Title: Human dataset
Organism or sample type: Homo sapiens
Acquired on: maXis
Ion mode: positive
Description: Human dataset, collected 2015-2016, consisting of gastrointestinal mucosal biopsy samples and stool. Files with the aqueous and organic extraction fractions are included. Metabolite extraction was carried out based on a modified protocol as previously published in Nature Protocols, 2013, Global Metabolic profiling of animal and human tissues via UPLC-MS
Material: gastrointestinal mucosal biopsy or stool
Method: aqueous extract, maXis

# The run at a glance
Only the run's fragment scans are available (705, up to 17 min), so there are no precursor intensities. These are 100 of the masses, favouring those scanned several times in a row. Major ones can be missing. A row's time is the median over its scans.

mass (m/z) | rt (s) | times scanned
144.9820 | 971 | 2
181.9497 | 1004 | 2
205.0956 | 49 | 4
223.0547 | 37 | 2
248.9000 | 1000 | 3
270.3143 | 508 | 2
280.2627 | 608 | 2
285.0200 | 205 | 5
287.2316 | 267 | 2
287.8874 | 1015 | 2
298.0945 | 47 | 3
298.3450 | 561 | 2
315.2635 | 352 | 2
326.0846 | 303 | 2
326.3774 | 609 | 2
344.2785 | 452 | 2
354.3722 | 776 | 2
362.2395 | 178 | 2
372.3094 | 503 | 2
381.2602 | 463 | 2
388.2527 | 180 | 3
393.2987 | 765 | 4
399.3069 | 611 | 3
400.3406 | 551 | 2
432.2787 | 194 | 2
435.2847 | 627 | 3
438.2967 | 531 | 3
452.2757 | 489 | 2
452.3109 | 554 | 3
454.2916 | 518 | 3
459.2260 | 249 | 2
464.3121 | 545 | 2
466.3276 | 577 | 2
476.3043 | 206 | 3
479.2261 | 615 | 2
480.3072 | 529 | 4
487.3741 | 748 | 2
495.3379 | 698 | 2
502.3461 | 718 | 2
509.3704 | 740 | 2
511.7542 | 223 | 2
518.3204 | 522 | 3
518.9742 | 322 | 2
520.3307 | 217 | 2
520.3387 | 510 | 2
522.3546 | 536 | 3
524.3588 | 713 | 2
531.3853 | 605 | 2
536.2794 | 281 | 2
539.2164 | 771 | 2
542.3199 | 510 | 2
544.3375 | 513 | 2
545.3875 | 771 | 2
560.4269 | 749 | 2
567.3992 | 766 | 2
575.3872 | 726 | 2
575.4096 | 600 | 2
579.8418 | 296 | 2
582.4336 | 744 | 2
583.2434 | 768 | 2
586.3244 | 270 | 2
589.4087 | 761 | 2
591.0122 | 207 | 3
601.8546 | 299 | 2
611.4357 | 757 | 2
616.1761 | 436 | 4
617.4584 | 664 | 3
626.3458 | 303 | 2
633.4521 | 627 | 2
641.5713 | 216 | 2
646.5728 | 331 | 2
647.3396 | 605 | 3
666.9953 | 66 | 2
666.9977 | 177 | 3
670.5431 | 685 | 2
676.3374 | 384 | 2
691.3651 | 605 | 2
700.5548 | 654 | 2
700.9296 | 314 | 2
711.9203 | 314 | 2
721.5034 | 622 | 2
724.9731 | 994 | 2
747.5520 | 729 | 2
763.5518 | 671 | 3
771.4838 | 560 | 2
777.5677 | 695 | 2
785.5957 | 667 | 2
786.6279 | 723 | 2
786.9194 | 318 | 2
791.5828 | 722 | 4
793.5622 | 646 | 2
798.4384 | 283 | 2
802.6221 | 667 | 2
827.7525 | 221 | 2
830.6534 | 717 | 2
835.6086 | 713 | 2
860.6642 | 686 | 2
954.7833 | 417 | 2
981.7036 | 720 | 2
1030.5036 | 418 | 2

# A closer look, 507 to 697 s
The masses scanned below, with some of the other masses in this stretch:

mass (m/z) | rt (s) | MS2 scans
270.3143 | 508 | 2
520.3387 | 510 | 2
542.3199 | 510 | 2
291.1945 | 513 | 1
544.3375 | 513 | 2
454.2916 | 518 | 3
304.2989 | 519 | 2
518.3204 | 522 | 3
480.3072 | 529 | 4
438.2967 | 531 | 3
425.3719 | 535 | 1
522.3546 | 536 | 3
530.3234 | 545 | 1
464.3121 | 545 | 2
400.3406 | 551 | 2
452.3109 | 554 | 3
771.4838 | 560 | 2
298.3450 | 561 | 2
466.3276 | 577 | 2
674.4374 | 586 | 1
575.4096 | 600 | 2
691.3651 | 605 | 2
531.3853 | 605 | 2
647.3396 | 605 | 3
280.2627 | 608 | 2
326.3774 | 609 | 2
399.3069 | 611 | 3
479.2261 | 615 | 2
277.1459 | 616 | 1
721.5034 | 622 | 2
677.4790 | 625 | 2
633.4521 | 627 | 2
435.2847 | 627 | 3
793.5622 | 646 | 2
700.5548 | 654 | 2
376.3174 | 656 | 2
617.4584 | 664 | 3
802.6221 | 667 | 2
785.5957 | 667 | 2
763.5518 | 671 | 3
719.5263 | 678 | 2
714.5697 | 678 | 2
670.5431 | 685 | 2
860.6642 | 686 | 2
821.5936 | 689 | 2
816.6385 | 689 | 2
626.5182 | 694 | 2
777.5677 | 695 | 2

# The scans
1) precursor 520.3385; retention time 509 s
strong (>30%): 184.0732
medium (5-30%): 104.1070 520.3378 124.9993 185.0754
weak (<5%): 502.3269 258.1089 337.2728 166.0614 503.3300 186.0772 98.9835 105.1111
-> [M+H]+ of LPC 18:2, C26H50NO7P (rule-based lipid annotation). Double-bond position and branching are not determined.
Peaks: 520.3378 = C26H51NO7P+ (precursor); 184.0732 = C5H15NO4P+; 124.9993 = C2H6O4P+; 104.1070 = C5H14NO+

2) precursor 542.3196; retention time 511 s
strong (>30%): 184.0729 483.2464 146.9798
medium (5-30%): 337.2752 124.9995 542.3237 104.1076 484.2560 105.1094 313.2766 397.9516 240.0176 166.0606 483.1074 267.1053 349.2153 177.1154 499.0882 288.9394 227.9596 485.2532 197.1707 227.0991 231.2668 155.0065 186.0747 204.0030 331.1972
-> Elutes with scan 1, and together they fit one molecule, C26H50NO7P, as [M+H]+ there and [M+Na]+ here. That would make the ion C26H50NNaO7P+.
Peaks: 542.3237 = C26H50NNaO7P+ (precursor); 483.2464 = C23H41NaO7P+ loss of C3H9N; 349.2153 = C17H34O5P+; 204.0030 = C4H8NNaO5P+; 104.1076 = C5H14NO+

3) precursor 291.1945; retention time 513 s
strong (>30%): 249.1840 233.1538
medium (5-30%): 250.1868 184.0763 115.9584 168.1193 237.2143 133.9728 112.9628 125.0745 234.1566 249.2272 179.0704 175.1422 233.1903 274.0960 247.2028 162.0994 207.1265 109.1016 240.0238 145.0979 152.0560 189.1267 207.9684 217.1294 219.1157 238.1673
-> Best ion formula, uncertain: C18H27O3+. (p = 0.88).
Peaks: 249.1840 = C16H25O2+ loss of C2H2O; 233.1903 = C16H25O+ loss of C2H2O2; 233.1538 = C15H21O2+ loss of C3H6O; 189.1267 = C13H17O+; 179.0704 = C10H11O3+; 109.1016 = C8H13+

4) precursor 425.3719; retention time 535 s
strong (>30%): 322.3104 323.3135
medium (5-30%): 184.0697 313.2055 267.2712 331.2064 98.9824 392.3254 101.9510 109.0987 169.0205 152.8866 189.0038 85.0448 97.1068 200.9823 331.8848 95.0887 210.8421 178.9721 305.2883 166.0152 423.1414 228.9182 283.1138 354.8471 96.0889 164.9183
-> Likely formula C25H48N2O3 ([M+H]+, ion C25H49N2O3+). (p = 0.77).
Peaks: 322.3104 = C21H40NO+

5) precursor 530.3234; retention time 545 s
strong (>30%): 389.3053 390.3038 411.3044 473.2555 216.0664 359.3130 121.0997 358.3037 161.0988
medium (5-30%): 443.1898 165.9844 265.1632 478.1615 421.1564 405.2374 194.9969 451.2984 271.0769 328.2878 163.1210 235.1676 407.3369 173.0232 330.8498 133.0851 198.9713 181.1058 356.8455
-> Fragments are those of a lysophosphatidylethanolamine. Mass fits LPE 22:4, C27H48NO7P, as [M+H]+.
Peaks: 451.2984 = C26H44O4P+ loss of CH5NO3; 411.3044 = C24H44O3P+; 405.2374 = C20H38O6P+; 389.3053 = C25H41O3+; 359.3130 = C21H43O4+; 235.1676 = C15H23O2+; 216.0664 = C12H10NO3+; 121.0997 = C9H13+

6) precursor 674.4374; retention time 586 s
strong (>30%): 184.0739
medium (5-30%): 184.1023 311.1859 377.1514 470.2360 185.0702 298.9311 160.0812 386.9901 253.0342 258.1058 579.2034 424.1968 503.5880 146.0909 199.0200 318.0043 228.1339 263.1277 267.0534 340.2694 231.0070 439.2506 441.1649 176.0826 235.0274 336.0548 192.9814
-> Probably PS 29:1, C35H66NO10P, as [M+H-H2O]+. (p = 0.76).
Peaks: 311.1859 = C17H27O5+; 263.1277 = C15H19O4+; 228.1339 = C8H23NO4P+

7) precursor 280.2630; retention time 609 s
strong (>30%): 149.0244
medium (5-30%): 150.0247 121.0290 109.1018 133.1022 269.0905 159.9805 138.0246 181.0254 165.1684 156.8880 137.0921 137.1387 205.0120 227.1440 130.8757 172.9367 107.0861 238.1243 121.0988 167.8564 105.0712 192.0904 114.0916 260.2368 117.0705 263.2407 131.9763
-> Best ion formula, uncertain: C18H34NO+. Much of the strong signal is not assigned to this ion.

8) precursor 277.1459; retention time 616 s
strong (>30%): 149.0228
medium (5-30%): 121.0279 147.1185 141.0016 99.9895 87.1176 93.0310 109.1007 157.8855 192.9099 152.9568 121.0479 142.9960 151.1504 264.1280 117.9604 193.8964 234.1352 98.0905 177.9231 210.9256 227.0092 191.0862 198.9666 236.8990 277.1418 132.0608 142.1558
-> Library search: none. Ranked ion formulas (unconfirmed): C13H25O4S+, score 0.08. By mass alone: 109.1007 C8H13+, 87.1176 C6H15+.

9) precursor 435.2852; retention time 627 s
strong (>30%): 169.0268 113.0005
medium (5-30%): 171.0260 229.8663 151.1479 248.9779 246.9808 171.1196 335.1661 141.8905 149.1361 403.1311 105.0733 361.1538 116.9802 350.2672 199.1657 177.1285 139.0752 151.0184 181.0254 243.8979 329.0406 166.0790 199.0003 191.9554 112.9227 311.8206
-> Best ion formula, uncertain: C22H44O6P+. A better scan would help confirm this.

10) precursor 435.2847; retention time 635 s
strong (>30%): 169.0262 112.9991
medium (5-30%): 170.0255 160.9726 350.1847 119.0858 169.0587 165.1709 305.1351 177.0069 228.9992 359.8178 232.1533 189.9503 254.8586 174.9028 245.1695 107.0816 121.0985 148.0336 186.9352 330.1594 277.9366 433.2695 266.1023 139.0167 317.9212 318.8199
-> Likely formula C22H43O6P ([M+H]+, ion C22H44O6P+). A better scan would help confirm this. (p = 0.88).
Ranked candidates for C22H43O6P [M+H]+: CCCCCCCCC=CCCCCCCC=COCC(O)COP(=O)(O)OC (in silico), p=0.12; not listed, p=0.88
Peaks: 169.0262 = C4H10O5P+; 119.0858 = C9H11+; 112.9991 = CH6O4P+

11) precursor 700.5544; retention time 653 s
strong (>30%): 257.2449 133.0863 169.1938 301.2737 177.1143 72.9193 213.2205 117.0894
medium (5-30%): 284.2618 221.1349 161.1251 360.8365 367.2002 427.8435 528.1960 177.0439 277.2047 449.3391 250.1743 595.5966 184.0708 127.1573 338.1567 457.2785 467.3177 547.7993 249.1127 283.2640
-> Best ion formula, uncertain: C36H78NO11+. Much of the strong signal is not assigned to this ion.

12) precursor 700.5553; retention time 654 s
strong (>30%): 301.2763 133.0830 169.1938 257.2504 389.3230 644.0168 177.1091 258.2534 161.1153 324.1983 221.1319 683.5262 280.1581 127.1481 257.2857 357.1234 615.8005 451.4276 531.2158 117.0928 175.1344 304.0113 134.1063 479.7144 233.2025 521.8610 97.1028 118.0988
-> Best ion formula, uncertain: C36H78NO11+. A better scan would help confirm this.

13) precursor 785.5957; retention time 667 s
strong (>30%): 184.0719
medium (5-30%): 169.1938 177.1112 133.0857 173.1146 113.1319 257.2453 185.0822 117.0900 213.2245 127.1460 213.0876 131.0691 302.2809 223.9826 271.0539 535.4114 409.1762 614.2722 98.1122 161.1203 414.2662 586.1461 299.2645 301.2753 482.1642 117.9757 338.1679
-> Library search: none. No confident formula. By mass alone: 169.1938 C12H25+, 113.1319 C8H17+.

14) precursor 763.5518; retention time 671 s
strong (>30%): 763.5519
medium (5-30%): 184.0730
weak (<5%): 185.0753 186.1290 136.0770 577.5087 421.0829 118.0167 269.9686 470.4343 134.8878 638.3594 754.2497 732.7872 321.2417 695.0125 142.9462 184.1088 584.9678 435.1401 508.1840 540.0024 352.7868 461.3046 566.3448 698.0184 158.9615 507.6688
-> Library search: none. No confident formula.

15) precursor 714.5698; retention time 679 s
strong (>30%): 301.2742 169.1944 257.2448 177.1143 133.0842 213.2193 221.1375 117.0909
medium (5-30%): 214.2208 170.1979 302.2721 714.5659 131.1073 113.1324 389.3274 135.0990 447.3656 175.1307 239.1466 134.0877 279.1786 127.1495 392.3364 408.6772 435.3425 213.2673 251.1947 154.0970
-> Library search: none. No confident formula. By mass alone: 169.1944 C12H25+, 131.1073 C7H15O2+, 113.1324 C8H17+.

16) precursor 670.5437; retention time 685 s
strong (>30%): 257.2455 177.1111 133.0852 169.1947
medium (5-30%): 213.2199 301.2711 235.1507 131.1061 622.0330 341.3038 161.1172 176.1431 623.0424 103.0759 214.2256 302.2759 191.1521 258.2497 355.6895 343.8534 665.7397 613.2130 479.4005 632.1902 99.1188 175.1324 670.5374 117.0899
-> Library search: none. No confident formula. By mass alone: 169.1947 C12H25+, 103.0759 C5H11O2+.

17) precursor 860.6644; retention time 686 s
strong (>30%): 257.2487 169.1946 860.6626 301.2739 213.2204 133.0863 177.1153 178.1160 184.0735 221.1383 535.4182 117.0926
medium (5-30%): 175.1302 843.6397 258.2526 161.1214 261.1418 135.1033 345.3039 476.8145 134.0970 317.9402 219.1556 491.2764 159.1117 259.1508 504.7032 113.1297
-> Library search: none. No confident formula. Precursor loses NH3 to 843.6397. By mass alone: 169.1946 C12H25+, 134.0970 C9H12N+.

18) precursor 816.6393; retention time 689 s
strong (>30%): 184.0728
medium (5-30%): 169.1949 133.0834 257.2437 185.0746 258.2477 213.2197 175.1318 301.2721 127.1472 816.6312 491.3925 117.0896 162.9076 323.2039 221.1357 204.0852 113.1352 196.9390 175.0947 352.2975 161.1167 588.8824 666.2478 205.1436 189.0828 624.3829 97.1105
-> A weak lead: PC 38:1, C46H90NO8P, [M+H]+. A better scan would help confirm this. (p = 0.62).
Peaks: 301.2721 = C18H37O3+; 213.2197 = C14H29O+; 205.1436 = C10H21O4+; 204.0852 = C8H14NO5+; 184.0728 = C5H15NO4P+; 175.1318 = C9H19O3+; 175.0947 = C8H15O4+; 169.1949 = C12H25+; 161.1167 = C8H17O3+; 127.1472 = C9H19+; 117.0896 = C6H13O2+

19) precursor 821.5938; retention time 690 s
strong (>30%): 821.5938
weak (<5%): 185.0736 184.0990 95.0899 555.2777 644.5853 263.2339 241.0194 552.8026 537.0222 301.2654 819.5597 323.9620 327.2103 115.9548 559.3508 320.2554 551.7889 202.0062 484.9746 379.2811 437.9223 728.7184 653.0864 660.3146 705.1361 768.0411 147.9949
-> Best ion formula, uncertain: C46H87NaO8P+. This ion alone may not settle the call.

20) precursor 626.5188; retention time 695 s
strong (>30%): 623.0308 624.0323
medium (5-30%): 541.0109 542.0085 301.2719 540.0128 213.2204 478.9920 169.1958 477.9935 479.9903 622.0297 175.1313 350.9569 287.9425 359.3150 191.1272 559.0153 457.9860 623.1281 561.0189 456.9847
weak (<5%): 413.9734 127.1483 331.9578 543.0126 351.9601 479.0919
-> Best ion formula, uncertain: C33H72NO9+. Much of the strong signal is not assigned to this ion.

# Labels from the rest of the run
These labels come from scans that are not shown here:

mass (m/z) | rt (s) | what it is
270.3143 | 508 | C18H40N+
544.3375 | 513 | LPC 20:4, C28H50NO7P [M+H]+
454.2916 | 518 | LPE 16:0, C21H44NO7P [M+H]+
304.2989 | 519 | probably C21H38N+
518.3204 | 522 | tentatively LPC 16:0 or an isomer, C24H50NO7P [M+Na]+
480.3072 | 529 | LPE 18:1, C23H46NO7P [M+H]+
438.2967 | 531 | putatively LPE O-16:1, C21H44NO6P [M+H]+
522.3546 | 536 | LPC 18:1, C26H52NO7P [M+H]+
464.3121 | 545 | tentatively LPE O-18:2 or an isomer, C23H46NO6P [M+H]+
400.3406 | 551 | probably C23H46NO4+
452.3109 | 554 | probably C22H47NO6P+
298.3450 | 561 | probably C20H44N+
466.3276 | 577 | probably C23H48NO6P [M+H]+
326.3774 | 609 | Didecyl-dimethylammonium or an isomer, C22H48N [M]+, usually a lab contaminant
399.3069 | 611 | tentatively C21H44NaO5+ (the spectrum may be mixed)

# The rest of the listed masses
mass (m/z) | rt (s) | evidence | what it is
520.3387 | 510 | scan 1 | LPC 18:2, C26H50NO7P [M+H]+
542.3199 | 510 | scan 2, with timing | probably [M+Na]+ of the molecule that gives 520.3387 (LPC 18:2)
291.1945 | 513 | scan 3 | tentatively C18H27O3+
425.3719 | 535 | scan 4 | probably C25H48N2O3 [M+H]+
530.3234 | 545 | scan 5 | LPE 22:4, C27H48NO7P [M+H]+
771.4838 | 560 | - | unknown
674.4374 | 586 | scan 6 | likely PS 29:1, C35H66NO10P [M+H-H2O]+
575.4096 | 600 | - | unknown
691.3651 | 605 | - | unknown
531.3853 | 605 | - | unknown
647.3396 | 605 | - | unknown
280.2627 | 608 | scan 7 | tentatively C18H34NO+ (the spectrum may be mixed)
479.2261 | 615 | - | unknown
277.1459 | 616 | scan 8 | unknown
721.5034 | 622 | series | probably a PEG-type polymer or detergent, one of a series 44.026 Da apart in neutral mass
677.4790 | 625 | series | probably a PEG-type polymer or detergent, one of a series 44.026 Da apart in neutral mass
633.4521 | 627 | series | probably a PEG-type polymer or detergent, one of a series 44.026 Da apart in neutral mass
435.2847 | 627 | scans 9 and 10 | probably C22H43O6P [M+H]+
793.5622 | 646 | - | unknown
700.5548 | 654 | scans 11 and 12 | tentatively C36H78NO11+ (the spectrum may be mixed)
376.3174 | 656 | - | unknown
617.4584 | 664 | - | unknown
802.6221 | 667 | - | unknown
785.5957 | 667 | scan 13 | unknown
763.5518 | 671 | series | probably a PEG-type polymer or detergent, one of a series 44.026 Da apart in neutral mass
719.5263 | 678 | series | probably a PEG-type polymer or detergent, one of a series 44.026 Da apart in neutral mass
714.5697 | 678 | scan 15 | unknown
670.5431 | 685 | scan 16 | unknown
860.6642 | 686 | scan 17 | unknown
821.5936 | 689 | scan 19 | tentatively C46H87NaO8P+
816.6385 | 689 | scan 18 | tentatively PC 38:1, C46H90NO8P [M+H]+
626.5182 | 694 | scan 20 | tentatively C33H72NO9+ (the spectrum may be mixed)
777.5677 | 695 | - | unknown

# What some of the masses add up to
- At 510 s, 2 masses probably come from one molecule, LPC 18:2 (C26H50NO7P): 520.3387 [M+H]+ and 542.3199 [M+Na]+.